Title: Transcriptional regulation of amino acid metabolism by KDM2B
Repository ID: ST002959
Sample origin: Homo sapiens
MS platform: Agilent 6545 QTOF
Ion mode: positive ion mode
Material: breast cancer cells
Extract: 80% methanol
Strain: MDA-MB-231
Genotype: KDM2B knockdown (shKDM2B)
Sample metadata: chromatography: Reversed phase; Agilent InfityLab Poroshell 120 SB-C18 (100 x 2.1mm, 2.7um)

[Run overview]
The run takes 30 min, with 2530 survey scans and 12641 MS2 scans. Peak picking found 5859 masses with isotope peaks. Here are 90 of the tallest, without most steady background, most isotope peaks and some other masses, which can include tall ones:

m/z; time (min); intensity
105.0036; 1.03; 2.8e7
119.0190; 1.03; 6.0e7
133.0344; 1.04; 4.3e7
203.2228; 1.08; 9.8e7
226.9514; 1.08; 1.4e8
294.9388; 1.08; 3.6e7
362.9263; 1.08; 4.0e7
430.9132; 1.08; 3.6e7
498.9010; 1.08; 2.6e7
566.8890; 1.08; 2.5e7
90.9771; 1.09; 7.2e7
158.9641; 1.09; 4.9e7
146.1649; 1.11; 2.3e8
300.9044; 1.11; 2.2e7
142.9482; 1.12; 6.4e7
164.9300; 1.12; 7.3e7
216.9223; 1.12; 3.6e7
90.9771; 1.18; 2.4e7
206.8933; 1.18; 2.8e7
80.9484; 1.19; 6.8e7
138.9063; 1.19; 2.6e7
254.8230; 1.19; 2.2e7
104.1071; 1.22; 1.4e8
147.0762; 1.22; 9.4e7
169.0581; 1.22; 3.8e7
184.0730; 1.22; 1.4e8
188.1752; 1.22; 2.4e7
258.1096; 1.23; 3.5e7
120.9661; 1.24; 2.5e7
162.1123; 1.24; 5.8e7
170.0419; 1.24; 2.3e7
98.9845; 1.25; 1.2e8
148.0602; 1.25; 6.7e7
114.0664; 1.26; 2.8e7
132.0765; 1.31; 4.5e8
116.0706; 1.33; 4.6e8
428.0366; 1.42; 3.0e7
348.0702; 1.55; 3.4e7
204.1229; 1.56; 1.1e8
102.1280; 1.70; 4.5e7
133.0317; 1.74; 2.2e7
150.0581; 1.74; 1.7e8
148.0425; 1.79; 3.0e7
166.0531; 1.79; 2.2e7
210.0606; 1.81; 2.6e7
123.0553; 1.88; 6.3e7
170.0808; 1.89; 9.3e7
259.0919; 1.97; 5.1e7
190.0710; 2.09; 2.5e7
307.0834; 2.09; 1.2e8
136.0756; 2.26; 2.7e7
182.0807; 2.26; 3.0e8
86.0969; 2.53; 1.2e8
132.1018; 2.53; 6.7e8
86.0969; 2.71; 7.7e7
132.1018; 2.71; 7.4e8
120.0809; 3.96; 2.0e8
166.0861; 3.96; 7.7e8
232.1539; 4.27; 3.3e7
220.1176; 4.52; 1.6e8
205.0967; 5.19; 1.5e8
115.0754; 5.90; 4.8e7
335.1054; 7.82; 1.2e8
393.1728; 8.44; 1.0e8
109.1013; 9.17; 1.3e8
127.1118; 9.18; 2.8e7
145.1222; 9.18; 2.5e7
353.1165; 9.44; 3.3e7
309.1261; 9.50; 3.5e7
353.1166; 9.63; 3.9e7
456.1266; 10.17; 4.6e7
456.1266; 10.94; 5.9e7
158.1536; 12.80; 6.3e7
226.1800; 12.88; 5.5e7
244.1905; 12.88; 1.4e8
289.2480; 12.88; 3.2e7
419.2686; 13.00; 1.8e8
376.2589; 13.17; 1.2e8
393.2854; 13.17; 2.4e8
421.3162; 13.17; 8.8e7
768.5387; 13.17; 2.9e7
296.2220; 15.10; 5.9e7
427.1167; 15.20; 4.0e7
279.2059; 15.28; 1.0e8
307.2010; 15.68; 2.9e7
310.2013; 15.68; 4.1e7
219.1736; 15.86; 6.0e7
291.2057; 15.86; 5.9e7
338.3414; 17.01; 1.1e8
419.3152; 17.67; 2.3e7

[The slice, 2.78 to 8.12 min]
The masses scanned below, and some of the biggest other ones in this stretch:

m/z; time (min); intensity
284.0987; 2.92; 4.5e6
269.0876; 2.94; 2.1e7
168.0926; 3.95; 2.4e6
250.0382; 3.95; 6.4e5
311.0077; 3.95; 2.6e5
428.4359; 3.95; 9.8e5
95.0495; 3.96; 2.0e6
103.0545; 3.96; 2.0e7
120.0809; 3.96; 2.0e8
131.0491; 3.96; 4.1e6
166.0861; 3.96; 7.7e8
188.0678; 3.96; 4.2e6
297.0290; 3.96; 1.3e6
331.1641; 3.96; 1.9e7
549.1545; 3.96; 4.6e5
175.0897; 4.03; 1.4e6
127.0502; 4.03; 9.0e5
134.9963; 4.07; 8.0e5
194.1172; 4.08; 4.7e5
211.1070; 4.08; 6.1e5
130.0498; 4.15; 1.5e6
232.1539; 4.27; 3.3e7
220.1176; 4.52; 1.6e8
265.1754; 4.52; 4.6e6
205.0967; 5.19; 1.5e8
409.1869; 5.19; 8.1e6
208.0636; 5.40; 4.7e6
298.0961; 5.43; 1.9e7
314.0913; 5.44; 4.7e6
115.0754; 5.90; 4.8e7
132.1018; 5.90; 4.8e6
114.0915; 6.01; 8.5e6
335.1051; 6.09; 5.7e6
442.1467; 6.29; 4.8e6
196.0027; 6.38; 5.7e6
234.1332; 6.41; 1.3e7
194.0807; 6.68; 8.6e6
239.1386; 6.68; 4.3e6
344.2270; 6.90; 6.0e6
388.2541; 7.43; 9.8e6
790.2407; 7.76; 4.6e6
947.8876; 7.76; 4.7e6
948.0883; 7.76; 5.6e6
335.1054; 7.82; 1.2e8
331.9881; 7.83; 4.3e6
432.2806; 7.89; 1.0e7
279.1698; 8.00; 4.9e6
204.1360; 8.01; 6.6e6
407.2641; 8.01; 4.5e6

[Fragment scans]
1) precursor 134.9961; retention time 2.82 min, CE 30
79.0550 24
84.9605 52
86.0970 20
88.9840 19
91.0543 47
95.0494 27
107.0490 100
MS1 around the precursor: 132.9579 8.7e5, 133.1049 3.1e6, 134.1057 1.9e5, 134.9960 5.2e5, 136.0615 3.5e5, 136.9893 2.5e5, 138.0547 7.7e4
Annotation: Unknown.

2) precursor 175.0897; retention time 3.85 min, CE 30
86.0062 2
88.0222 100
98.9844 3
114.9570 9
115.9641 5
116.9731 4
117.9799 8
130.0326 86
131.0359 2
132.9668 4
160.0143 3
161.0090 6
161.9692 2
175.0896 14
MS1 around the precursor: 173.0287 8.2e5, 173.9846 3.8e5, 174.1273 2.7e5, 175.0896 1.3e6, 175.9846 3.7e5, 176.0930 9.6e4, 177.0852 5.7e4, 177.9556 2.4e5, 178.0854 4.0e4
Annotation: Ion C7H15N2OS+, likely [M+H]+ of C7H14N2OS; structure open.
Fragment ions:
175.0896 C7H15N2OS+ (precursor)
130.0326 C5H8NOS+ (loss of C2H7N)
88.0222 C3H6NS+ (loss of C4H9NO)
Candidates for C7H14N2OS [M+H]+, with the chance of each:
N,N-dimethylmorpholine-4-carbothioamide, CN(C)C(=S)N1CCOCC1 (0.37)
something else (0.63)

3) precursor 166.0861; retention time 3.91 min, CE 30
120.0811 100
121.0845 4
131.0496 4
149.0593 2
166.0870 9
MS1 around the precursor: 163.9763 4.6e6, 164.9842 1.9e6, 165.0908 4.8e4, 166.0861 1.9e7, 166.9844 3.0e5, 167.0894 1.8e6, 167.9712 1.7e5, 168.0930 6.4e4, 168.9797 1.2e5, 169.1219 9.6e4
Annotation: Ion formula C9H12NO2+; adduct and structure open.
Fragment ions:
166.0870 C9H12NO2+ (precursor)
131.0496 C9H7O+ (loss of H2O + NH3)
120.0811 C8H10N+ (loss of CH2O2)

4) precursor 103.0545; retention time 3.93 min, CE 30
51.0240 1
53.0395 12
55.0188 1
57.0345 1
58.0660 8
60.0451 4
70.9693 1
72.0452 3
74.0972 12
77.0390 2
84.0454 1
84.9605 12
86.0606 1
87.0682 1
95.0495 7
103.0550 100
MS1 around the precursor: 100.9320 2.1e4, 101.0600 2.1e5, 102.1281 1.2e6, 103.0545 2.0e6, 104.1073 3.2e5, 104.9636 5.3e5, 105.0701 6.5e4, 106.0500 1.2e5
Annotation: Small ions: 77.0390 C6H5+.

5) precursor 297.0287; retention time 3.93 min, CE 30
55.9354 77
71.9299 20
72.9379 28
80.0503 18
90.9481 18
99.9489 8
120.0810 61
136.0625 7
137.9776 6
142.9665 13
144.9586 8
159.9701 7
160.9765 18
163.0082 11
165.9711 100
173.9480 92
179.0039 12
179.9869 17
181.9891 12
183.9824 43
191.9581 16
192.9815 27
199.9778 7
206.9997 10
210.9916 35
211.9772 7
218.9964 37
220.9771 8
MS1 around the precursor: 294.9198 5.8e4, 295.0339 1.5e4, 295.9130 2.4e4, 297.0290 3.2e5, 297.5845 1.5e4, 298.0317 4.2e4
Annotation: Likely inorganic or metal-containing ion.

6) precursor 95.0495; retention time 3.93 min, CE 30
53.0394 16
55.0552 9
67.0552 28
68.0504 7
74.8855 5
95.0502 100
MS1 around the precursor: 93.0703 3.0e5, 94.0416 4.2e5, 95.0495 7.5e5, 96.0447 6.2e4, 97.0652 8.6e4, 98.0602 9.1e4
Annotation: Neutral losses: CO to 67.0552, C2H2O to 53.0394.

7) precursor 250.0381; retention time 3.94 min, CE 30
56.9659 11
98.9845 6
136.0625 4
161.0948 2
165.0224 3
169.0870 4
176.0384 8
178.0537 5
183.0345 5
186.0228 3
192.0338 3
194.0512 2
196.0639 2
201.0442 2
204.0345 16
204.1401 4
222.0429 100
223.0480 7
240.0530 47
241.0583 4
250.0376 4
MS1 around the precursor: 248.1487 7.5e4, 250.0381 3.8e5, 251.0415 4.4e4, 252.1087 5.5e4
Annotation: Reads as calcium adduct ion (CaC10H12NO4+).

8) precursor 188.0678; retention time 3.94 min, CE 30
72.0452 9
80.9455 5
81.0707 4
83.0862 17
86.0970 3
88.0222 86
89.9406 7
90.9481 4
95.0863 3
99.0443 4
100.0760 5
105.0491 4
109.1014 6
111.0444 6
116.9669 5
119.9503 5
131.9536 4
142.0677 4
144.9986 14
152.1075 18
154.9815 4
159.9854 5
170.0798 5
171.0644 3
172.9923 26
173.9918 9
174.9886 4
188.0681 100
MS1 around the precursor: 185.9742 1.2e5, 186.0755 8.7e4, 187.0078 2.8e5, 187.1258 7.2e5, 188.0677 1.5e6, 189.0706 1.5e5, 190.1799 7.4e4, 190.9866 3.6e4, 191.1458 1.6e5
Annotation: Comes out with scan 3, and the two masses fit one molecule, C9H11NO2, as [M+H]+ there and [M+Na]+ here. That would make the ion C9H11NNaO2+.

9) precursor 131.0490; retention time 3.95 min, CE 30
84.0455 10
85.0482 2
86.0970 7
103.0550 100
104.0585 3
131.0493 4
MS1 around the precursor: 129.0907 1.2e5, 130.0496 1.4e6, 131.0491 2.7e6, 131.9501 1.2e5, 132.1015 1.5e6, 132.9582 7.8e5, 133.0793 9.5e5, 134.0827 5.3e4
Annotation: Ion formula C9H7O+; adduct and structure open.
Fragment ions:
131.0493 C9H7O+ (precursor)
103.0550 C8H7+ (loss of CO)

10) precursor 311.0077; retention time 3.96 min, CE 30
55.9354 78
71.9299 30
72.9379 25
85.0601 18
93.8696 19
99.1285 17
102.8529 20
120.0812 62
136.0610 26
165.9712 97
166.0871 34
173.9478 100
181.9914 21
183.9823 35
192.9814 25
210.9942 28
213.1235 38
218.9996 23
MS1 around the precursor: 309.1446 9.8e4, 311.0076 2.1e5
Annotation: Unknown.

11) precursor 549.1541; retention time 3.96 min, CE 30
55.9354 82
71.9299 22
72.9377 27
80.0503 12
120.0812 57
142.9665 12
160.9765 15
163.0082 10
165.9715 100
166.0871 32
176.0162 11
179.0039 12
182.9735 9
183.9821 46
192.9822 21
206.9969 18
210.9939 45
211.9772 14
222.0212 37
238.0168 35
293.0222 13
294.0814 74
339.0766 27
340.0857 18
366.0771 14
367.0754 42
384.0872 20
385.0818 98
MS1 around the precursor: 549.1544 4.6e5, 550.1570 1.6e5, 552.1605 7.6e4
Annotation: Small ions: 166.0871 C9H12NO2+, 120.0812 C8H10N+, 80.0503 C5H6N+. Often a marker: 120.0812 (phenylalanine immonium); isomers are possible.

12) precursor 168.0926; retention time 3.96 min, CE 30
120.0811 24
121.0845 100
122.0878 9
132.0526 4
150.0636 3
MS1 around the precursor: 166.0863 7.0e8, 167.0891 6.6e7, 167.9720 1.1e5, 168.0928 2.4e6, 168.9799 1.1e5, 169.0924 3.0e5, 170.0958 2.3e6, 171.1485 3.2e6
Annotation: Best ion formula, uncertain: C9H12NO2+. The selected precursor is its M+2 isotope peak.

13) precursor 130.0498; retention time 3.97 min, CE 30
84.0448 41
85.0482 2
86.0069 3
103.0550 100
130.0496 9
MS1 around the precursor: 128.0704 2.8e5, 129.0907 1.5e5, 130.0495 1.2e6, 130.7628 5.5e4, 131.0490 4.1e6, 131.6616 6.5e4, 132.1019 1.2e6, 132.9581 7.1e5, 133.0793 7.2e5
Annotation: Ion C5H8NO3+, likely [M+H]+ of C5H7NO3; structure open. Much of the strong signal is not assigned to this ion.

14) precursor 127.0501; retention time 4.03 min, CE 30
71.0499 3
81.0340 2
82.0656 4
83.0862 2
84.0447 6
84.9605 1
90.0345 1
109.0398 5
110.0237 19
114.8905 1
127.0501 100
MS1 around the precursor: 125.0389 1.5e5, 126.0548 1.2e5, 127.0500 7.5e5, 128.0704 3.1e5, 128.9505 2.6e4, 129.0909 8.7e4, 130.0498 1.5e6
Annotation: Ion formula C5H7N2O2+; adduct and structure open.
Fragment ions:
127.0501 C5H7N2O2+ (precursor)
110.0237 C5H4NO2+ (loss of NH3)
109.0398 C5H5N2O+ (loss of H2O)
84.0447 C4H6NO+ (loss of HNCO)
71.0499 C4H7O+ (loss of CN2O)

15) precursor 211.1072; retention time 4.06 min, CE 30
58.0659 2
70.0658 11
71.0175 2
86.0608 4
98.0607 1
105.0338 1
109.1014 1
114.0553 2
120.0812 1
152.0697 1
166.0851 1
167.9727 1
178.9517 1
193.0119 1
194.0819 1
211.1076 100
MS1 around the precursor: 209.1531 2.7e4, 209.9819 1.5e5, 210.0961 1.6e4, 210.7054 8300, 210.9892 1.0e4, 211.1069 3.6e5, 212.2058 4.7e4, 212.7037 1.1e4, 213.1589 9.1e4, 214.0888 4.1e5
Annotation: Ion C10H15N2O3+, likely [M+H]+ of C10H14N2O3; structure open. Class: Carboxylic acids and derivatives.
Fragment ions:
211.1076 C10H15N2O3+ (precursor)
194.0819 C10H12NO3+ (loss of NH3)
120.0812 C8H10N+ (loss of C2H5NO3)
114.0553 C5H8NO2+ (loss of C5H7NO)
109.1014 C8H13+ (loss of C2H2N2O3)
105.0338 C7H5O+ (loss of C3H10N2O2)
98.0607 C5H8NO+ (loss of C5H7NO2)
86.0608 C4H8NO+ (loss of C6H7NO2)
70.0658 C4H8N+ (loss of C6H7NO3)
58.0659 C3H8N+ (loss of C7H7NO3)
Candidates for C10H14N2O3 [M+H]+, with the chance of each:
Cyclic-Pro-hyp, O=C1C2CC(O)CN2C(=O)C2CCCN12 (0.34)
something else (0.66)

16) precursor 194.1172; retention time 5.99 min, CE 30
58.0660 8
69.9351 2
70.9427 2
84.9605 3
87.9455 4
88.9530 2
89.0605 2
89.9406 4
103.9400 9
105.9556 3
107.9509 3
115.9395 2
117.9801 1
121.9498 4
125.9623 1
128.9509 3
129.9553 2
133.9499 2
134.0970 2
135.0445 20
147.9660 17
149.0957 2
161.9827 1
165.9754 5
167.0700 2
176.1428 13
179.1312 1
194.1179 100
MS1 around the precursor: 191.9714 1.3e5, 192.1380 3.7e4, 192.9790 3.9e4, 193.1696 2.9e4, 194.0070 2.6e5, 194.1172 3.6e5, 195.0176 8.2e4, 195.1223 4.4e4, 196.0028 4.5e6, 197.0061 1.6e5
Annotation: Best ion formula, uncertain: C11H16NO2+. This scan alone may not settle the call.

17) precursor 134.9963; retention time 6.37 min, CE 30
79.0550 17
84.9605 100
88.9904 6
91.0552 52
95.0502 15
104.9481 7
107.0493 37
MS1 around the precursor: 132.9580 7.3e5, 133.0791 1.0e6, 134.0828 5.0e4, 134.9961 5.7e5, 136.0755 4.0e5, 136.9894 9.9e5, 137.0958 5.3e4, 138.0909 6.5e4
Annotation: No confident match or formula.

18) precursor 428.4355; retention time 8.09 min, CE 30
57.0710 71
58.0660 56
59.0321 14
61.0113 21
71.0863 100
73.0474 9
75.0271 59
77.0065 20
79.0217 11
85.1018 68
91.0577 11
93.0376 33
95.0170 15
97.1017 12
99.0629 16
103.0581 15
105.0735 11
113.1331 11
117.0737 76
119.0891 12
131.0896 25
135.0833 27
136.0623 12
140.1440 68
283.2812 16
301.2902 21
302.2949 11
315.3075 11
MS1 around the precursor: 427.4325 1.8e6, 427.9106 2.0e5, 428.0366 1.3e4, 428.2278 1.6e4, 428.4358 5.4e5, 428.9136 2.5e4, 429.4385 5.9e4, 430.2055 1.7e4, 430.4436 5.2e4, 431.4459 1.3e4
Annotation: Small ions: 140.1440 C9H18N+, 136.0623 C5H6N5+, 113.1331 C8H17+, 97.1017 C7H13+, 85.1018 C6H13+, 71.0863 C5H11+.

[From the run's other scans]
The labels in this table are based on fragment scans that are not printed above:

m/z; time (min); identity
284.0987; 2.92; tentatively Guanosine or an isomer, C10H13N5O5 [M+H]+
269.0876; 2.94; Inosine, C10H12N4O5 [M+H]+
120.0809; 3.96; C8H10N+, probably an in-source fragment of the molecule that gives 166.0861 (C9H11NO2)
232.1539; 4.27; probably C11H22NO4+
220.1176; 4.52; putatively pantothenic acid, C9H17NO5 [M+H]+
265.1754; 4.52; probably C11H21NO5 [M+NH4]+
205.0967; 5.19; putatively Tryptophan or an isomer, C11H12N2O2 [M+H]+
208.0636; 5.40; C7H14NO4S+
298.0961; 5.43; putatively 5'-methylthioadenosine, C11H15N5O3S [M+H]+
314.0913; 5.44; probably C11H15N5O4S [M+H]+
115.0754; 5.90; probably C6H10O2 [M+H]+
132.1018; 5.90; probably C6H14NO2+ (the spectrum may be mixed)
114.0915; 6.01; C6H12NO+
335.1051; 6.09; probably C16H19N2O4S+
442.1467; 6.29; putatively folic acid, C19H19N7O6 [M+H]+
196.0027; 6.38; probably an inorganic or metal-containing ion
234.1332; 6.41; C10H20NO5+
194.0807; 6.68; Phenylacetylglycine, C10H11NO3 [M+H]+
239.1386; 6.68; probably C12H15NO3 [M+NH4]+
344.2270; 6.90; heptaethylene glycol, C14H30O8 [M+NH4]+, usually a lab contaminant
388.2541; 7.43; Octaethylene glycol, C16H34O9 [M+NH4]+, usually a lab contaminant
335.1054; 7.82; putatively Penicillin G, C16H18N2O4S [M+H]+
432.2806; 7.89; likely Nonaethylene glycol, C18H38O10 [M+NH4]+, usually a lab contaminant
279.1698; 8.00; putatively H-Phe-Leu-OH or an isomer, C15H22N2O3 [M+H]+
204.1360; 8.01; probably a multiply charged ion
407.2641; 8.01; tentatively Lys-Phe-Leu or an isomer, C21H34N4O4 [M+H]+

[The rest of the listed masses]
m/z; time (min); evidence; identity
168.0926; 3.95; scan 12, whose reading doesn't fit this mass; unassigned
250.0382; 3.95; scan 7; probably a calcium adduct ion
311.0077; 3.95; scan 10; unassigned
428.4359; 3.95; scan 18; unassigned
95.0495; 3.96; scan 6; unassigned
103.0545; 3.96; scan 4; unassigned
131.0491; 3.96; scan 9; C9H7O+
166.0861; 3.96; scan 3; C9H12NO2+, which with 188.0678, 331.1641 and 120.0809 fits [M+H]+ of C9H11NO2
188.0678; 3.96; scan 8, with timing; probably [M+Na]+ of the molecule that gives 166.0861 (C9H11NO2)
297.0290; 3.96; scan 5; probably an inorganic or metal-containing ion
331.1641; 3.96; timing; probably [2M+H]+ of the molecule that gives 166.0861 (C9H11NO2)
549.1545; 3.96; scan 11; unassigned
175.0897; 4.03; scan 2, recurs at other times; probably C7H14N2OS [M+H]+ (perhaps background, or a peak's tail)
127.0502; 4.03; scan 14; C5H7N2O2+
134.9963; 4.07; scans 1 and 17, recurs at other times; unassigned (perhaps background, or a peak's tail)
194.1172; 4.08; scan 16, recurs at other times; tentatively C11H16NO2+ (perhaps background, or a peak's tail)
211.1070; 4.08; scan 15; probably C10H14N2O3 [M+H]+
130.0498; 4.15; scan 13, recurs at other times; probably C5H7NO3 [M+H]+ (the spectrum may be mixed) (perhaps background, or a peak's tail)
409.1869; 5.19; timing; probably [2M+H]+ of the molecule that gives 205.0967 (putatively Tryptophan or an isomer)
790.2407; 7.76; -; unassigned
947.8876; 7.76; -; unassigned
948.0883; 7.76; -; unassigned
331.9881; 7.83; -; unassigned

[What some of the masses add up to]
- At 3.96 min, 4 masses probably come from one molecule, C9H11NO2: 166.0861 [M+H]+, 188.0678 [M+Na]+, 331.1641 [2M+H]+ and 120.0809 fragment.
- At 5.19 min, 2 masses probably come from one molecule, putatively Tryptophan or an isomer (C11H12N2O2): 205.0967 [M+H]+ and 409.1869 [2M+H]+.